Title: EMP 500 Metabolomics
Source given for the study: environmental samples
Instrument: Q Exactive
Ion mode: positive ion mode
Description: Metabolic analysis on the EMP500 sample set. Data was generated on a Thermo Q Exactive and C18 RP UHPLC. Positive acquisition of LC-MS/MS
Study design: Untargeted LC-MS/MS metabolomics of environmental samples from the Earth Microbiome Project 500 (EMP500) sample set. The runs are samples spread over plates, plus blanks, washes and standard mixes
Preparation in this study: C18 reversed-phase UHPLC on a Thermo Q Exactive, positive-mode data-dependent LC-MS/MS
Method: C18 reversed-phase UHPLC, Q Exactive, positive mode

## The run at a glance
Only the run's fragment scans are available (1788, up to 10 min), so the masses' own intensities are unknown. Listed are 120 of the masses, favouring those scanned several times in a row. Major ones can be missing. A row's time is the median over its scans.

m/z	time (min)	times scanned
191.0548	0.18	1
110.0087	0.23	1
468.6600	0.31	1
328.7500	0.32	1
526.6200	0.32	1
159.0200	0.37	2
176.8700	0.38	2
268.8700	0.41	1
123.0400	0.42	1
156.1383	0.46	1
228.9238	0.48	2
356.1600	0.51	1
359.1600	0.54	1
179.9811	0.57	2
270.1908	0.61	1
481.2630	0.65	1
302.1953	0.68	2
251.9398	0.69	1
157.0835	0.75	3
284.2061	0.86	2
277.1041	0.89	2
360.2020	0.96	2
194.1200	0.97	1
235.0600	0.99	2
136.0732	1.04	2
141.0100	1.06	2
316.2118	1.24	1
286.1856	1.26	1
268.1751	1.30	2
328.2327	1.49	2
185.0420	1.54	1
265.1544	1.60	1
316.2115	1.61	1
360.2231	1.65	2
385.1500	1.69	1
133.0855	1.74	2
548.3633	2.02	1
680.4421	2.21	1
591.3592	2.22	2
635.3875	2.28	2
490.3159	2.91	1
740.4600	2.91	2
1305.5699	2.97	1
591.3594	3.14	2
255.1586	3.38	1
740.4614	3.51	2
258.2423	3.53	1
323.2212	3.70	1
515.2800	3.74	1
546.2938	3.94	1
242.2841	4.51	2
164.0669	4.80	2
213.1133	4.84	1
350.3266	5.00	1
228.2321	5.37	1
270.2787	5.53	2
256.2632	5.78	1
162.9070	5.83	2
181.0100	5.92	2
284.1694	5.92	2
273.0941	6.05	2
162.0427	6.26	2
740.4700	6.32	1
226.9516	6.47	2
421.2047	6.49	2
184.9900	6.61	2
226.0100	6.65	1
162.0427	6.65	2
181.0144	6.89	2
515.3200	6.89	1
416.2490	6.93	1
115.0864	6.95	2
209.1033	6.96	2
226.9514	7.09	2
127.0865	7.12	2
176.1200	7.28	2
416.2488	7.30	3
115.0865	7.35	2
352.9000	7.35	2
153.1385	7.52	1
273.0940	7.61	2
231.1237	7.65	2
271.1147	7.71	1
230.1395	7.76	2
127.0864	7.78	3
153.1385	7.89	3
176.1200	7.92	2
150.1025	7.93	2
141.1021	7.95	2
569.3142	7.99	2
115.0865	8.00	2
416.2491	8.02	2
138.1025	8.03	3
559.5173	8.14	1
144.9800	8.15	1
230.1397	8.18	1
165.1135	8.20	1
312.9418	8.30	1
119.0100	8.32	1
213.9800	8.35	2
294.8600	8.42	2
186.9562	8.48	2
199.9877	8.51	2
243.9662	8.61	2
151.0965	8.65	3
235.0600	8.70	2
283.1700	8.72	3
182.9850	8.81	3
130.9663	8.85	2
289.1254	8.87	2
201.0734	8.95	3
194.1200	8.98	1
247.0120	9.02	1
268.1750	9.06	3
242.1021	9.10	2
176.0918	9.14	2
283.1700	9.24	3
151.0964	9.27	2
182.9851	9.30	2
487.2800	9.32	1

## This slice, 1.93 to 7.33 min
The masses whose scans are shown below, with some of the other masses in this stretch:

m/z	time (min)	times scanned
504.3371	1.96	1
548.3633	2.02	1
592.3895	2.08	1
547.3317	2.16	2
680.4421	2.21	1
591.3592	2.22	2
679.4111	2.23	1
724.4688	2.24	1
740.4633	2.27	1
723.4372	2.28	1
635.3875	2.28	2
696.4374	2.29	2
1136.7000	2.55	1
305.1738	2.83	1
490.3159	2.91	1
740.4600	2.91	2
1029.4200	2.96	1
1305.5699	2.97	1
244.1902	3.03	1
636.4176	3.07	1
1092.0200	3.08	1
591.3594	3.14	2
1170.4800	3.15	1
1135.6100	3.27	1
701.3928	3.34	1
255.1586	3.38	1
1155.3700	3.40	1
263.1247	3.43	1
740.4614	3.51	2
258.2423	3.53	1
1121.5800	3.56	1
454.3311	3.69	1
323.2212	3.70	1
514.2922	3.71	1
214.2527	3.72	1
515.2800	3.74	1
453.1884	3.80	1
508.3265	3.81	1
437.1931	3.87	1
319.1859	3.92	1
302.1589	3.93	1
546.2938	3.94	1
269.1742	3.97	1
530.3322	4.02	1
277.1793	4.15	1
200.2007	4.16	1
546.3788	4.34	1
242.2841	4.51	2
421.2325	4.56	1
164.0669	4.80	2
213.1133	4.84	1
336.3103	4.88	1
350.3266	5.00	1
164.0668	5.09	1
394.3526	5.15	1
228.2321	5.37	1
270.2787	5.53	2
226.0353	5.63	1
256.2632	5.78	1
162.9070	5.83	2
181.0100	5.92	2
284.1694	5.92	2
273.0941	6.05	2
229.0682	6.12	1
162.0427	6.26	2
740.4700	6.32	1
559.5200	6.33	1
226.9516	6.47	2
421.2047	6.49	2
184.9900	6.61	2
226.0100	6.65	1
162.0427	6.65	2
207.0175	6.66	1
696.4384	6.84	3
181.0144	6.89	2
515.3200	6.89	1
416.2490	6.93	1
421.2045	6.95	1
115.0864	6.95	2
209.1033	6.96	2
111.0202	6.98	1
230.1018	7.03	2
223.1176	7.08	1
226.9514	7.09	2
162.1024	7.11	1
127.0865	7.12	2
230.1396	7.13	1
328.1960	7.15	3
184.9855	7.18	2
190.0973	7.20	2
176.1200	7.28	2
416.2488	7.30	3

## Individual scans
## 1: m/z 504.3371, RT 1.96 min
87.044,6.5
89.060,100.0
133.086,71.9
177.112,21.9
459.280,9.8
[M+NH4]+ of C22H46O11; best candidate, uncertain: CCOCCOCCOCCOCCOCCOCCOCCOCCOCCOCCO. Confidence 0.64. Likely class: Organooxygen compounds.
Ranked candidates for C22H46O11 [M+NH4]+:
- CCOCCOCCOCCOCCOCCOCCOCCOCCOCCOCCO (64%)
- OCCOCCOCCOCCOCCCCOCCOCCOCCOCCOCCO (3%)
- something else (33%)
Peaks:
- 459.280 C20H43O11+ (loss of C2H7N)
- 89.060 C4H9O2+
- 87.044 C4H7O2+

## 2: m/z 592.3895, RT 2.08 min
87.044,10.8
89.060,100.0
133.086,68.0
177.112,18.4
Likely formula C26H54O13 ([M+NH4]+, ion C26H58NO13+). Confidence 0.77. Likely class: Organooxygen compounds.
Ranked candidates for C26H54O13 [M+NH4]+:
- CCOCCOCCOCCOCCOCCOCCOCCOCCOCCOCCOCCOCCO (43%)
- OCCOCCOCCOCCOCCOCCCCOCCOCCOCCOCCOCCOCCO (5%)
- something else (52%)
Peaks:
- 89.060 C4H9O2+
- 87.044 C4H7O2+

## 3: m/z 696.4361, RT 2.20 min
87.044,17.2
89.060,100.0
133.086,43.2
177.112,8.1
[M+NH4]+ of C30H62O16, probably HO-PEG15-OH, OCCOCCOCCOCCOCCOCCOCCOCCOCCOCCOCCOCCOCCOCCOCCO. Confidence 0.89. Likely class: Organooxygen compounds.
Ranked candidates for C30H62O16 [M+NH4]+:
- HO-PEG15-OH, OCCOCCOCCOCCOCCOCCOCCOCCOCCOCCOCCOCCOCCOCCOCCO (89%)
- something else (11%)
Peaks:
- 89.060 C4H9O2+ (*CCOCCO)
- 87.044 C4H7O2+

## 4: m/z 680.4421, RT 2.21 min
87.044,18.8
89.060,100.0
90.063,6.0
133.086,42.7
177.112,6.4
Likely formula C30H62O15 ([M+NH4]+, ion C30H66NO15+). Confidence 0.87. Likely class: Organooxygen compounds.
Ranked candidates for C30H62O15 [M+NH4]+:
- CCOCCOCCOCCOCCOCCOCCOCCOCCOCCOCCOCCOCCOCCOCCO (43%)
- OCCOCCOCCOCCOCCOCCOCCCCOCCOCCOCCOCCOCCOCCOCCO (17%)
- something else (40%)
Peaks:
- 89.060 C4H9O2+
- 87.044 C4H7O2+

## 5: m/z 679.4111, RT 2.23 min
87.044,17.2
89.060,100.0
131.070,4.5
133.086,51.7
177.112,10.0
[M+H]+ of C30H62O16, probably HO-PEG15-OH, OCCOCCOCCOCCOCCOCCOCCOCCOCCOCCOCCOCCOCCOCCOCCO. Confidence 0.86.
Ranked candidates for C30H62O16 [M+H]+:
- HO-PEG15-OH, OCCOCCOCCOCCOCCOCCOCCOCCOCCOCCOCCOCCOCCOCCOCCO (86%)
- something else (14%)
Peaks:
- 131.070 C6H11O3+
- 89.060 C4H9O2+ (*CCOCCO)
- 87.044 C4H7O2+

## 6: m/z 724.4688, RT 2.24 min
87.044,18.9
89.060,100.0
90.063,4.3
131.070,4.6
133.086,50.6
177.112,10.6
Ion formula probably C32H70NO16+. Confidence 0.59.
Ranked candidates for C32H66O16 [M+NH4]+:
- OCCOCCOCCOCCOCCOCCOCCOCCCCOCCOCCOCCOCCOCCOCCOCCO (in silico) (11%)
- CCOCCOCCOCCOCCOCCOCCOCCOCCOCCOCCOCCOCCOCCOCCOCCO (4%)
- something else (85%)
Peaks:
- 131.070 C6H11O3+
- 89.060 C4H9O2+
- 87.044 C4H7O2+

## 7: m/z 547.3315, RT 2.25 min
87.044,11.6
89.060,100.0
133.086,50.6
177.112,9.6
[M+H]+ of C24H50O13, probably dodecaethylene glycol, OCCOCCOCCOCCOCCOCCOCCOCCOCCOCCOCCOCCO. Confidence 0.84. Likely class: Organooxygen compounds.
Ranked candidates for C24H50O13 [M+H]+:
- dodecaethylene glycol, OCCOCCOCCOCCOCCOCCOCCOCCOCCOCCOCCOCCO (84%)
- something else (16%)
Peaks:
- 89.060 C4H9O2+ (*CCOCCO)
- 87.044 C4H7O2+

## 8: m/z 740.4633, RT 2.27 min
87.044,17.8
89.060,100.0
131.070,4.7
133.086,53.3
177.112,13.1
[M+NH4]+ of C32H66O17, probably HO-PEG16-OH, OCCOCCOCCOCCOCCOCCOCCOCCOCCOCCOCCOCCOCCOCCOCCOCCO. Confidence 0.84. Likely class: Organooxygen compounds.
Ranked candidates for C32H66O17 [M+NH4]+:
- HO-PEG16-OH, OCCOCCOCCOCCOCCOCCOCCOCCOCCOCCOCCOCCOCCOCCOCCOCCO (84%)
- something else (16%)
Peaks:
- 131.070 C6H11O3+
- 89.060 C4H9O2+ (*CCOCCO)
- 87.044 C4H7O2+

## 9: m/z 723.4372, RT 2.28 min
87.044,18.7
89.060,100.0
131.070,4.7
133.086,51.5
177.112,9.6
Elutes with scan 8, and the two masses fit one molecule, C32H66O17, as [M+NH4]+ there and [M+H]+ here. Best structure, with high confidence: HO-PEG16-OH, OCCOCCOCCOCCOCCOCCOCCOCCOCCOCCOCCOCCOCCOCCOCCOCCO (C32H66O17, [M+H]+). Confidence 0.95. Likely class: Organooxygen compounds.
Ranked candidates for C32H66O17 [M+H]+:
- HO-PEG16-OH, OCCOCCOCCOCCOCCOCCOCCOCCOCCOCCOCCOCCOCCOCCOCCOCCO (95%)
- something else (5%)
Peaks:
- 131.070 C6H11O3+
- 89.060 C4H9O2+ (*CCOCCO)
- 87.044 C4H7O2+

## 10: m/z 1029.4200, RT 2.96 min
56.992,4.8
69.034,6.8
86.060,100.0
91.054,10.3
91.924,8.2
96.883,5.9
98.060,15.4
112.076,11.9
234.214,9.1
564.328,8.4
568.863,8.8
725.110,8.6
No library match. No confident formula. Low-mass fragments fit 112.076 C6H10NO+, 98.060 C5H8NO+, 91.054 C7H7+, 86.060 C4H8NO+, 69.034 C4H5O+.

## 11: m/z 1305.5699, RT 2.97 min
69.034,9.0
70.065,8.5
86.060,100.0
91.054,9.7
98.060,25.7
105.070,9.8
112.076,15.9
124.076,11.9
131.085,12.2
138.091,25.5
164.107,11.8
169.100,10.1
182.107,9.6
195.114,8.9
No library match. No confident formula. Low-mass fragments fit 164.107 C10H14NO+, 138.091 C8H12NO+, 131.085 C10H11+, 124.076 C7H10NO+, 112.076 C6H10NO+, 105.070 C8H9+, 98.060 C5H8NO+, 91.054 C7H7+, 86.060 C4H8NO+, 70.065 C4H8N+, 69.034 C4H5O+.

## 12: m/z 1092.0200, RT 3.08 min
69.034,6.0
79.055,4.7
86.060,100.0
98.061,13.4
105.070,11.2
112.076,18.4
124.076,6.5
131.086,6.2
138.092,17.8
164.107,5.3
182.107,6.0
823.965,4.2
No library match. No confident formula. Low-mass fragments fit 164.107 C10H14NO+, 138.092 C8H12NO+, 131.086 C10H11+, 124.076 C7H10NO+, 112.076 C6H10NO+, 105.070 C8H9+, 98.061 C5H8NO+, 86.060 C4H8NO+, 69.034 C4H5O+.

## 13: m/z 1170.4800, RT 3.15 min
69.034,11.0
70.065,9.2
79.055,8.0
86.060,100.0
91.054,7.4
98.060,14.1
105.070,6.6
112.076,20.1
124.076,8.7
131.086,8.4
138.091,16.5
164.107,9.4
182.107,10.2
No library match. No confident formula. Low-mass fragments fit 164.107 C10H14NO+, 138.091 C8H12NO+, 131.086 C10H11+, 124.076 C7H10NO+, 112.076 C6H10NO+, 105.070 C8H9+, 98.060 C5H8NO+, 91.054 C7H7+, 86.060 C4H8NO+, 79.055 C6H7+, 70.065 C4H8N+, 69.034 C4H5O+.

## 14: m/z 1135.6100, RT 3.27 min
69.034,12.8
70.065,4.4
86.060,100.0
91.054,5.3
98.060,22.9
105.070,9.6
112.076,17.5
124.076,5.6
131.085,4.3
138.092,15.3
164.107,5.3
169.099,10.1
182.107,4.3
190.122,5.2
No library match. No confident formula. Low-mass fragments fit 164.107 C10H14NO+, 138.092 C8H12NO+, 124.076 C7H10NO+, 112.076 C6H10NO+, 105.070 C8H9+, 98.060 C5H8NO+, 91.054 C7H7+, 86.060 C4H8NO+, 69.034 C4H5O+.

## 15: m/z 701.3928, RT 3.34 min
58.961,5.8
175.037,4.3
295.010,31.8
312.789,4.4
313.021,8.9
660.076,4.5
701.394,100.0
Ion formula C30H62NaO16+; adduct and structure open. This ion alone may not settle the call.

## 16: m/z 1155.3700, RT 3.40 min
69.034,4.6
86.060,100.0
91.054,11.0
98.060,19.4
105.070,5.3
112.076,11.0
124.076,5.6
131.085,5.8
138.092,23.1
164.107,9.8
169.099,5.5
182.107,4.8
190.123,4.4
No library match. No confident formula. Low-mass fragments fit 164.107 C10H14NO+, 138.092 C8H12NO+, 131.085 C10H11+, 124.076 C7H10NO+, 112.076 C6H10NO+, 105.070 C8H9+, 98.060 C5H8NO+, 91.054 C7H7+, 86.060 C4H8NO+.

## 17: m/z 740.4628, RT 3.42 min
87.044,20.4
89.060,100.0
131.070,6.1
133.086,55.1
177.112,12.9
[M+NH4]+ of C32H66O17, probably HO-PEG16-OH, OCCOCCOCCOCCOCCOCCOCCOCCOCCOCCOCCOCCOCCOCCOCCOCCO. Confidence 0.84. Likely class: Organooxygen compounds.
Ranked candidates for C32H66O17 [M+NH4]+:
- HO-PEG16-OH, OCCOCCOCCOCCOCCOCCOCCOCCOCCOCCOCCOCCOCCOCCOCCOCCO (84%)
- something else (16%)
Peaks:
- 131.070 C6H11O3+
- 89.060 C4H9O2+ (*CCOCCO)
- 87.044 C4H7O2+

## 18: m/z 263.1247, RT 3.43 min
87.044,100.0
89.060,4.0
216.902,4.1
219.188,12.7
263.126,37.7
Likely formula C13H20O4 ([M+Na]+, ion C13H20NaO4+). This scan alone may not settle the call. Confidence 0.83.
Peaks:
- 263.126 precursor
- 89.060 C4H9O2+
- 87.044 C4H7O2+

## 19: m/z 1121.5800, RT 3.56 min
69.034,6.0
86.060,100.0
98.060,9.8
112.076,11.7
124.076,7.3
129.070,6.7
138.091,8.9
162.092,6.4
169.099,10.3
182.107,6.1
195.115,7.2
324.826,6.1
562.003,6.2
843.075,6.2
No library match. No confident formula. Low-mass fragments fit 138.091 C8H12NO+, 129.070 C10H9+, 124.076 C7H10NO+, 112.076 C6H10NO+, 98.060 C5H8NO+, 86.060 C4H8NO+, 69.034 C4H5O+.

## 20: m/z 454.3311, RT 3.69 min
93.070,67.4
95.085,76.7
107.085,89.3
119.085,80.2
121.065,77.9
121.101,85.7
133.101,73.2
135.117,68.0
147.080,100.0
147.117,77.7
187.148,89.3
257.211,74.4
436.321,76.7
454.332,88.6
Ion formula C29H44NO3+; adduct and structure open. Confidence 0.99.
Peaks:
- 454.332 precursor
- 436.321 C29H42NO2+ (loss of H2O)
- 257.211 C15H29O3+
- 187.148 C14H19+
- 147.117 C11H15+
- 147.080 C10H11O+
- 135.117 C10H15+
- 121.101 C9H13+
- 121.065 C8H9O+
- 119.085 C9H11+
- 107.085 C8H11+
- 95.085 C7H11+
- 93.070 C7H9+

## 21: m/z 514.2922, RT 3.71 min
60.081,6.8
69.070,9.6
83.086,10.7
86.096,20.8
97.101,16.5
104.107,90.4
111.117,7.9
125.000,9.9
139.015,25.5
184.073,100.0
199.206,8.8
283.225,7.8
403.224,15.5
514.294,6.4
Level 3: LPC 18:5 | C26H44NO7P | [M+H]+. The chain is known only by its carbons and double bonds.
Peaks:
- 514.294 precursor
- 403.224 C20H36O6P+
- 199.206 C13H27O+
- 184.073 C5H15NO4P+
- 139.015 C3H8O4P+
- 125.000 C2H6O4P+
- 111.117 C8H15+
- 104.107 C5H14NO+
- 97.101 C7H13+
- 86.096 C5H12N+
- 83.086 C6H11+
- 69.070 C5H9+
- 60.081 C3H10N+

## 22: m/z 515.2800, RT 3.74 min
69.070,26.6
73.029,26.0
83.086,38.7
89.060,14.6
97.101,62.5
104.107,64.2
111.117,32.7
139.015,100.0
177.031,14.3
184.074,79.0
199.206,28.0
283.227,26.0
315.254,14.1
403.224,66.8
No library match. No confident formula. Low-mass fragments fit 111.117 C8H15+, 104.107 C5H14NO+, 97.101 C7H13+, 89.060 C4H9O2+, 83.086 C6H11+, 73.029 C3H5O2+, 69.070 C5H9+. Commonly read as 104.107 (choline), though other structures fit.

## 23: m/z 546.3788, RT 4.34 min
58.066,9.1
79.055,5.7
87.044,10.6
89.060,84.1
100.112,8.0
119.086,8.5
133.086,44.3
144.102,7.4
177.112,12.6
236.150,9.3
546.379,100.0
Level 3: LDGTS 22:6 | C32H51NO6 | [M+H]+.
Peaks:
- 546.379 precursor
- 236.150 C10H22NO5+
- 144.102 C7H14NO2+
- 119.086 C9H11+
- 100.112 C6H14N+
- 87.044 C4H7O2+
- 79.055 C6H7+
- 58.066 C3H8N+

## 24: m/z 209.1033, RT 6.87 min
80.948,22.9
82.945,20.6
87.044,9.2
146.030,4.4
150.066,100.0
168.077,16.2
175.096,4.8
Ion formula C9H13N4O2+; adduct and structure open. This ion alone may not settle the call. Confidence 0.91.
Peaks:
- 168.077 C7H10N3O2+ (loss of C2H3N)
- 150.066 C7H8N3O+ (loss of C2H5NO)
- 87.044 C4H7O2+

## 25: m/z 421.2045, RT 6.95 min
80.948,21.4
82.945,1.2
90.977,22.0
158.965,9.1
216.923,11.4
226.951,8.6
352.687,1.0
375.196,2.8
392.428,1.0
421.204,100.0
Ion formula probably C17H34NaO10+. This ion alone may not settle the call.

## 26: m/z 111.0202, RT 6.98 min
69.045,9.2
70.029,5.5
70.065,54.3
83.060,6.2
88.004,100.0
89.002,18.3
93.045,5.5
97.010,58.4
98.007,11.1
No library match. No confident formula.

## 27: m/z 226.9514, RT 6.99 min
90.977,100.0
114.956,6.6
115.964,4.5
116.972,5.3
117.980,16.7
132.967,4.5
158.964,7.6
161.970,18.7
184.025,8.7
Reads as salt cluster ion. Confidence 0.80.

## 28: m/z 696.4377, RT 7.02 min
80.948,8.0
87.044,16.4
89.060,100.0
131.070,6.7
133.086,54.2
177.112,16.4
[M+NH4]+ of C30H62O16, probably HO-PEG15-OH, OCCOCCOCCOCCOCCOCCOCCOCCOCCOCCOCCOCCOCCOCCOCCO. Confidence 0.88. Likely class: Organooxygen compounds.
Ranked candidates for C30H62O16 [M+NH4]+:
- HO-PEG15-OH, OCCOCCOCCOCCOCCOCCOCCOCCOCCOCCOCCOCCOCCOCCOCCO (88%)
- something else (12%)
Peaks:
- 131.070 C6H11O3+
- 89.060 C4H9O2+ (*CCOCCO)
- 87.044 C4H7O2+

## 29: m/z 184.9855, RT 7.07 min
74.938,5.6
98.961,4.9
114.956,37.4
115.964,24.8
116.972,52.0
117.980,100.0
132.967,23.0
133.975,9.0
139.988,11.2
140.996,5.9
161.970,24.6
Reads as inorganic or metal-containing ion. Confidence 0.80.

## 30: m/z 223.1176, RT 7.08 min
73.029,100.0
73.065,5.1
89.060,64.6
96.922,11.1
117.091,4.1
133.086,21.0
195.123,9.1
[M+H]+ of C9H18O6; best candidate, uncertain: 2-[2-[2-(2-hydroxyethoxy)ethoxy]ethoxy]ethyl formate, O=COCCOCCOCCOCCO. Confidence 0.54.
Ranked candidates for C9H18O6 [M+H]+:
- 2-[2-[2-(2-hydroxyethoxy)ethoxy]ethoxy]ethyl formate, O=COCCOCCOCCOCCO (54%)
- something else (46%)
Peaks:
- 195.123 C8H19O5+ (loss of CO)
- 117.091 C6H13O2+
- 89.060 C4H9O2+
- 73.065 C4H9O+
- 73.029 C3H5O2+

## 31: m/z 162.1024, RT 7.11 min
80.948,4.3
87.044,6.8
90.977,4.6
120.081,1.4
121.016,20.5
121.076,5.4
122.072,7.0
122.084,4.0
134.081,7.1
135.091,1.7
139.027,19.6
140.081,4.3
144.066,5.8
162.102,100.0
Ion formula probably C9H12N3+. This spectrum alone may not be enough to confirm it.

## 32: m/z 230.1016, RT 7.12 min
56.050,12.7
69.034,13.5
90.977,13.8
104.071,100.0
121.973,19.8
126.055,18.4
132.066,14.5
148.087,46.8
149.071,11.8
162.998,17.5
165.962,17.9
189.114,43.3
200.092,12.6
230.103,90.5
Ion formula probably C10H16NO5+. This spectrum alone may not be enough to confirm it.

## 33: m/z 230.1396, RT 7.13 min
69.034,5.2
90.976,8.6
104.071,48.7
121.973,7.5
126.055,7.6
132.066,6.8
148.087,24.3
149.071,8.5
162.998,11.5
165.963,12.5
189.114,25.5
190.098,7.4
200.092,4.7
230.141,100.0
Ion formula probably C12H16N5+. This scan alone may not settle the call.

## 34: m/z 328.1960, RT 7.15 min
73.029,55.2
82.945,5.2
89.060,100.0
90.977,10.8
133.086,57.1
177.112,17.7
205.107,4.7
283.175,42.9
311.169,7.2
[M+NH4]+ of C13H26O8, probably O=COCCOCCOCCOCCOCCOCCO. Confidence 0.75. Likely class: Carboxylic acids and derivatives.
Ranked candidates for C13H26O8 [M+NH4]+:
- O=COCCOCCOCCOCCOCCOCCO (75%)
- something else (25%)
Peaks:
- 311.169 C13H27O8+ (loss of NH3)
- 283.175 C12H27O7+ (loss of CH3NO)
- 89.060 C4H9O2+ (*CCOCCO)
- 73.029 C3H5O2+

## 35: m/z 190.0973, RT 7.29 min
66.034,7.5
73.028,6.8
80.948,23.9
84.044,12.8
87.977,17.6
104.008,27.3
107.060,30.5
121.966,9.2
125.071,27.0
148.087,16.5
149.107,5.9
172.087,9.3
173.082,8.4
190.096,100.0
Ion formula probably C10H12N3O+.

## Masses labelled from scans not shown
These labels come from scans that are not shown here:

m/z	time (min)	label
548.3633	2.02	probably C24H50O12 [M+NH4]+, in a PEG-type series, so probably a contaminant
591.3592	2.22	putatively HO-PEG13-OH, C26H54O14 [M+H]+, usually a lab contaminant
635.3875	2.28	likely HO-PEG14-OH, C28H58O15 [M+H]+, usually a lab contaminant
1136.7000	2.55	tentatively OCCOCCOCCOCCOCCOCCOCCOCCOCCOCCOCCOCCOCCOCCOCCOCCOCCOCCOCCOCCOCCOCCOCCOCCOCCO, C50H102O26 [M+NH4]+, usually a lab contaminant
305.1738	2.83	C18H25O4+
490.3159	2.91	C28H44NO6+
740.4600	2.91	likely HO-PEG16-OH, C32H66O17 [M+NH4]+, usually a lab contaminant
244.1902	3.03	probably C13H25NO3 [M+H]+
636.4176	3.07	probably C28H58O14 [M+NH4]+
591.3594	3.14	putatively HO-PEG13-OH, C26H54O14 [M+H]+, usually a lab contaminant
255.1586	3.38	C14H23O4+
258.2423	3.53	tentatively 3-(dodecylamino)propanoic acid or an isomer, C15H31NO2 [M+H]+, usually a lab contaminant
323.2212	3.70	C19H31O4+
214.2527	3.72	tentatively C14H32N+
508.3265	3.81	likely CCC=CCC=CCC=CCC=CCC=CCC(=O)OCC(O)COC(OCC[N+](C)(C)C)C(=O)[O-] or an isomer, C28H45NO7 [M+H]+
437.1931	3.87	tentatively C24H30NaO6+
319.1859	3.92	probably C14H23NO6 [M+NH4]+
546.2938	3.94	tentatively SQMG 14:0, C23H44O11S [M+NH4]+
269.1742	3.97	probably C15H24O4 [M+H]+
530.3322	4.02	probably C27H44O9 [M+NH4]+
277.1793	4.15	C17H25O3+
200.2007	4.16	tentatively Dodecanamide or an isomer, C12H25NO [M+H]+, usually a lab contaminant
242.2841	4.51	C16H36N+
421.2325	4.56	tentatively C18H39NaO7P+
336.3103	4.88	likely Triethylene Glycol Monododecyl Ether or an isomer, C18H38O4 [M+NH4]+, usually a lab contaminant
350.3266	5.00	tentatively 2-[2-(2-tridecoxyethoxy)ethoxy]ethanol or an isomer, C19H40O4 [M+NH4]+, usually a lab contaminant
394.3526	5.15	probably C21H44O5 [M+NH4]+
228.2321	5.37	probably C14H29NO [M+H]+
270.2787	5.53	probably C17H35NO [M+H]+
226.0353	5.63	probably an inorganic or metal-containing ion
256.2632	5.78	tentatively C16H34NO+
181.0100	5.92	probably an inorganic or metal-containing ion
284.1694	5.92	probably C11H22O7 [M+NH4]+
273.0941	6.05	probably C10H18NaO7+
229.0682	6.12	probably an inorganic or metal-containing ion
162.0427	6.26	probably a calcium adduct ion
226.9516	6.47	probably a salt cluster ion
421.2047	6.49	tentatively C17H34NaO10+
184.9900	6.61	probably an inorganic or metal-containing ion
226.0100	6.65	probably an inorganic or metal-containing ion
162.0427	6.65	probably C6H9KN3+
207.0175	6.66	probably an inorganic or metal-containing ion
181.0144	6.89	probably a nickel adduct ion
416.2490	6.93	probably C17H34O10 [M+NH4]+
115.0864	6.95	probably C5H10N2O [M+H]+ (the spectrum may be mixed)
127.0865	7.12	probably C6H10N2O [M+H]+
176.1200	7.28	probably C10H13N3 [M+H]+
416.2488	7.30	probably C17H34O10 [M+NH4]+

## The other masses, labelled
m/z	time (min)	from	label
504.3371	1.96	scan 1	tentatively CCOCCOCCOCCOCCOCCOCCOCCOCCOCCOCCO, C22H46O11 [M+NH4]+, usually a lab contaminant
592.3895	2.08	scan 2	probably C26H54O13 [M+NH4]+, in a PEG-type series, so probably a contaminant
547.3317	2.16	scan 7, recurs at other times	likely dodecaethylene glycol, C24H50O13 [M+H]+, usually a lab contaminant (perhaps background, or a peak's tail)
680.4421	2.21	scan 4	probably C30H62O15 [M+NH4]+, in a PEG-type series, so probably a contaminant
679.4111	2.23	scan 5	likely HO-PEG15-OH, C30H62O16 [M+H]+, usually a lab contaminant
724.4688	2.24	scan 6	tentatively C32H70NO16+, in a PEG-type series, so probably a contaminant
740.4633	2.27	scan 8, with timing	probably [M+NH4]+ of the molecule that gives 723.4372 (HO-PEG16-OH), usually a lab contaminant
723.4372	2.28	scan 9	HO-PEG16-OH, C32H66O17 [M+H]+, usually a lab contaminant
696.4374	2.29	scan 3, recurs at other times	likely HO-PEG15-OH, C30H62O16 [M+NH4]+, usually a lab contaminant (perhaps background, or a peak's tail)
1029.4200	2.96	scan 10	unlabelled
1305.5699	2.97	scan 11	unlabelled
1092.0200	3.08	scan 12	unlabelled
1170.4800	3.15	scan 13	unlabelled
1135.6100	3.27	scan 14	unlabelled
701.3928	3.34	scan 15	probably C30H62NaO16+
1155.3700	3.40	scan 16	unlabelled
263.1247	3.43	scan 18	probably C13H20O4 [M+Na]+
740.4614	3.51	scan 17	likely HO-PEG16-OH, C32H66O17 [M+NH4]+, usually a lab contaminant
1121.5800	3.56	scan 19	unlabelled
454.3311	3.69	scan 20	C29H44NO3+
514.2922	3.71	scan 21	LPC 18:5, C26H44NO7P [M+H]+
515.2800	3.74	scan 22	unlabelled
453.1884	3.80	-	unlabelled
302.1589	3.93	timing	probably [M+H]+ of the molecule that gives 319.1859 (C14H23NO6)
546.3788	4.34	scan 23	LDGTS 22:6, C32H51NO6 [M+H]+
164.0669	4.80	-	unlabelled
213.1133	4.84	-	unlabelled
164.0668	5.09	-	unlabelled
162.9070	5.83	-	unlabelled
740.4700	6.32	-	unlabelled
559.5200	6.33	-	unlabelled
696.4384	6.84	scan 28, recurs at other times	likely HO-PEG15-OH, C30H62O16 [M+NH4]+, usually a lab contaminant (perhaps background, or a peak's tail)
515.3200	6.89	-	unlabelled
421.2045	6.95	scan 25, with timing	probably [M+Na]+ of the molecule that gives 416.2490 (C17H34O10)
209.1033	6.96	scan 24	probably C9H13N4O2+
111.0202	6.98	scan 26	unlabelled
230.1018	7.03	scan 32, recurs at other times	tentatively C10H16NO5+ (perhaps background, or a peak's tail)
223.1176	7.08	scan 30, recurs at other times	tentatively 2-[2-[2-(2-hydroxyethoxy)ethoxy]ethoxy]ethyl formate, C9H18O6 [M+H]+, usually a lab contaminant (perhaps background, or a peak's tail)
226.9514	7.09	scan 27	probably a salt cluster ion
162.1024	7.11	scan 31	tentatively C9H12N3+
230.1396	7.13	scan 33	tentatively C12H16N5+
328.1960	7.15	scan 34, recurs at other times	likely O=COCCOCCOCCOCCOCCOCCO, C13H26O8 [M+NH4]+, usually a lab contaminant (perhaps background, or a peak's tail)
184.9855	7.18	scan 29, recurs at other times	probably an inorganic or metal-containing ion (perhaps background, or a peak's tail)
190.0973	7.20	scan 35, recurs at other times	tentatively C10H12N3O+ (perhaps background, or a peak's tail)

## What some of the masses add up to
- At 2.28 min, 2 masses probably come from one molecule, HO-PEG16-OH (C32H66O17), usually a lab contaminant: 723.4372 [M+H]+ and 740.4633 [M+NH4]+.
- At 3.92 min, 2 masses probably come from one molecule, C14H23NO6: 319.1859 [M+NH4]+ and 302.1589 [M+H]+.
- At 6.93 min, 2 masses probably come from one molecule, C17H34O10: 416.2490 [M+NH4]+ and 421.2045 [M+Na]+.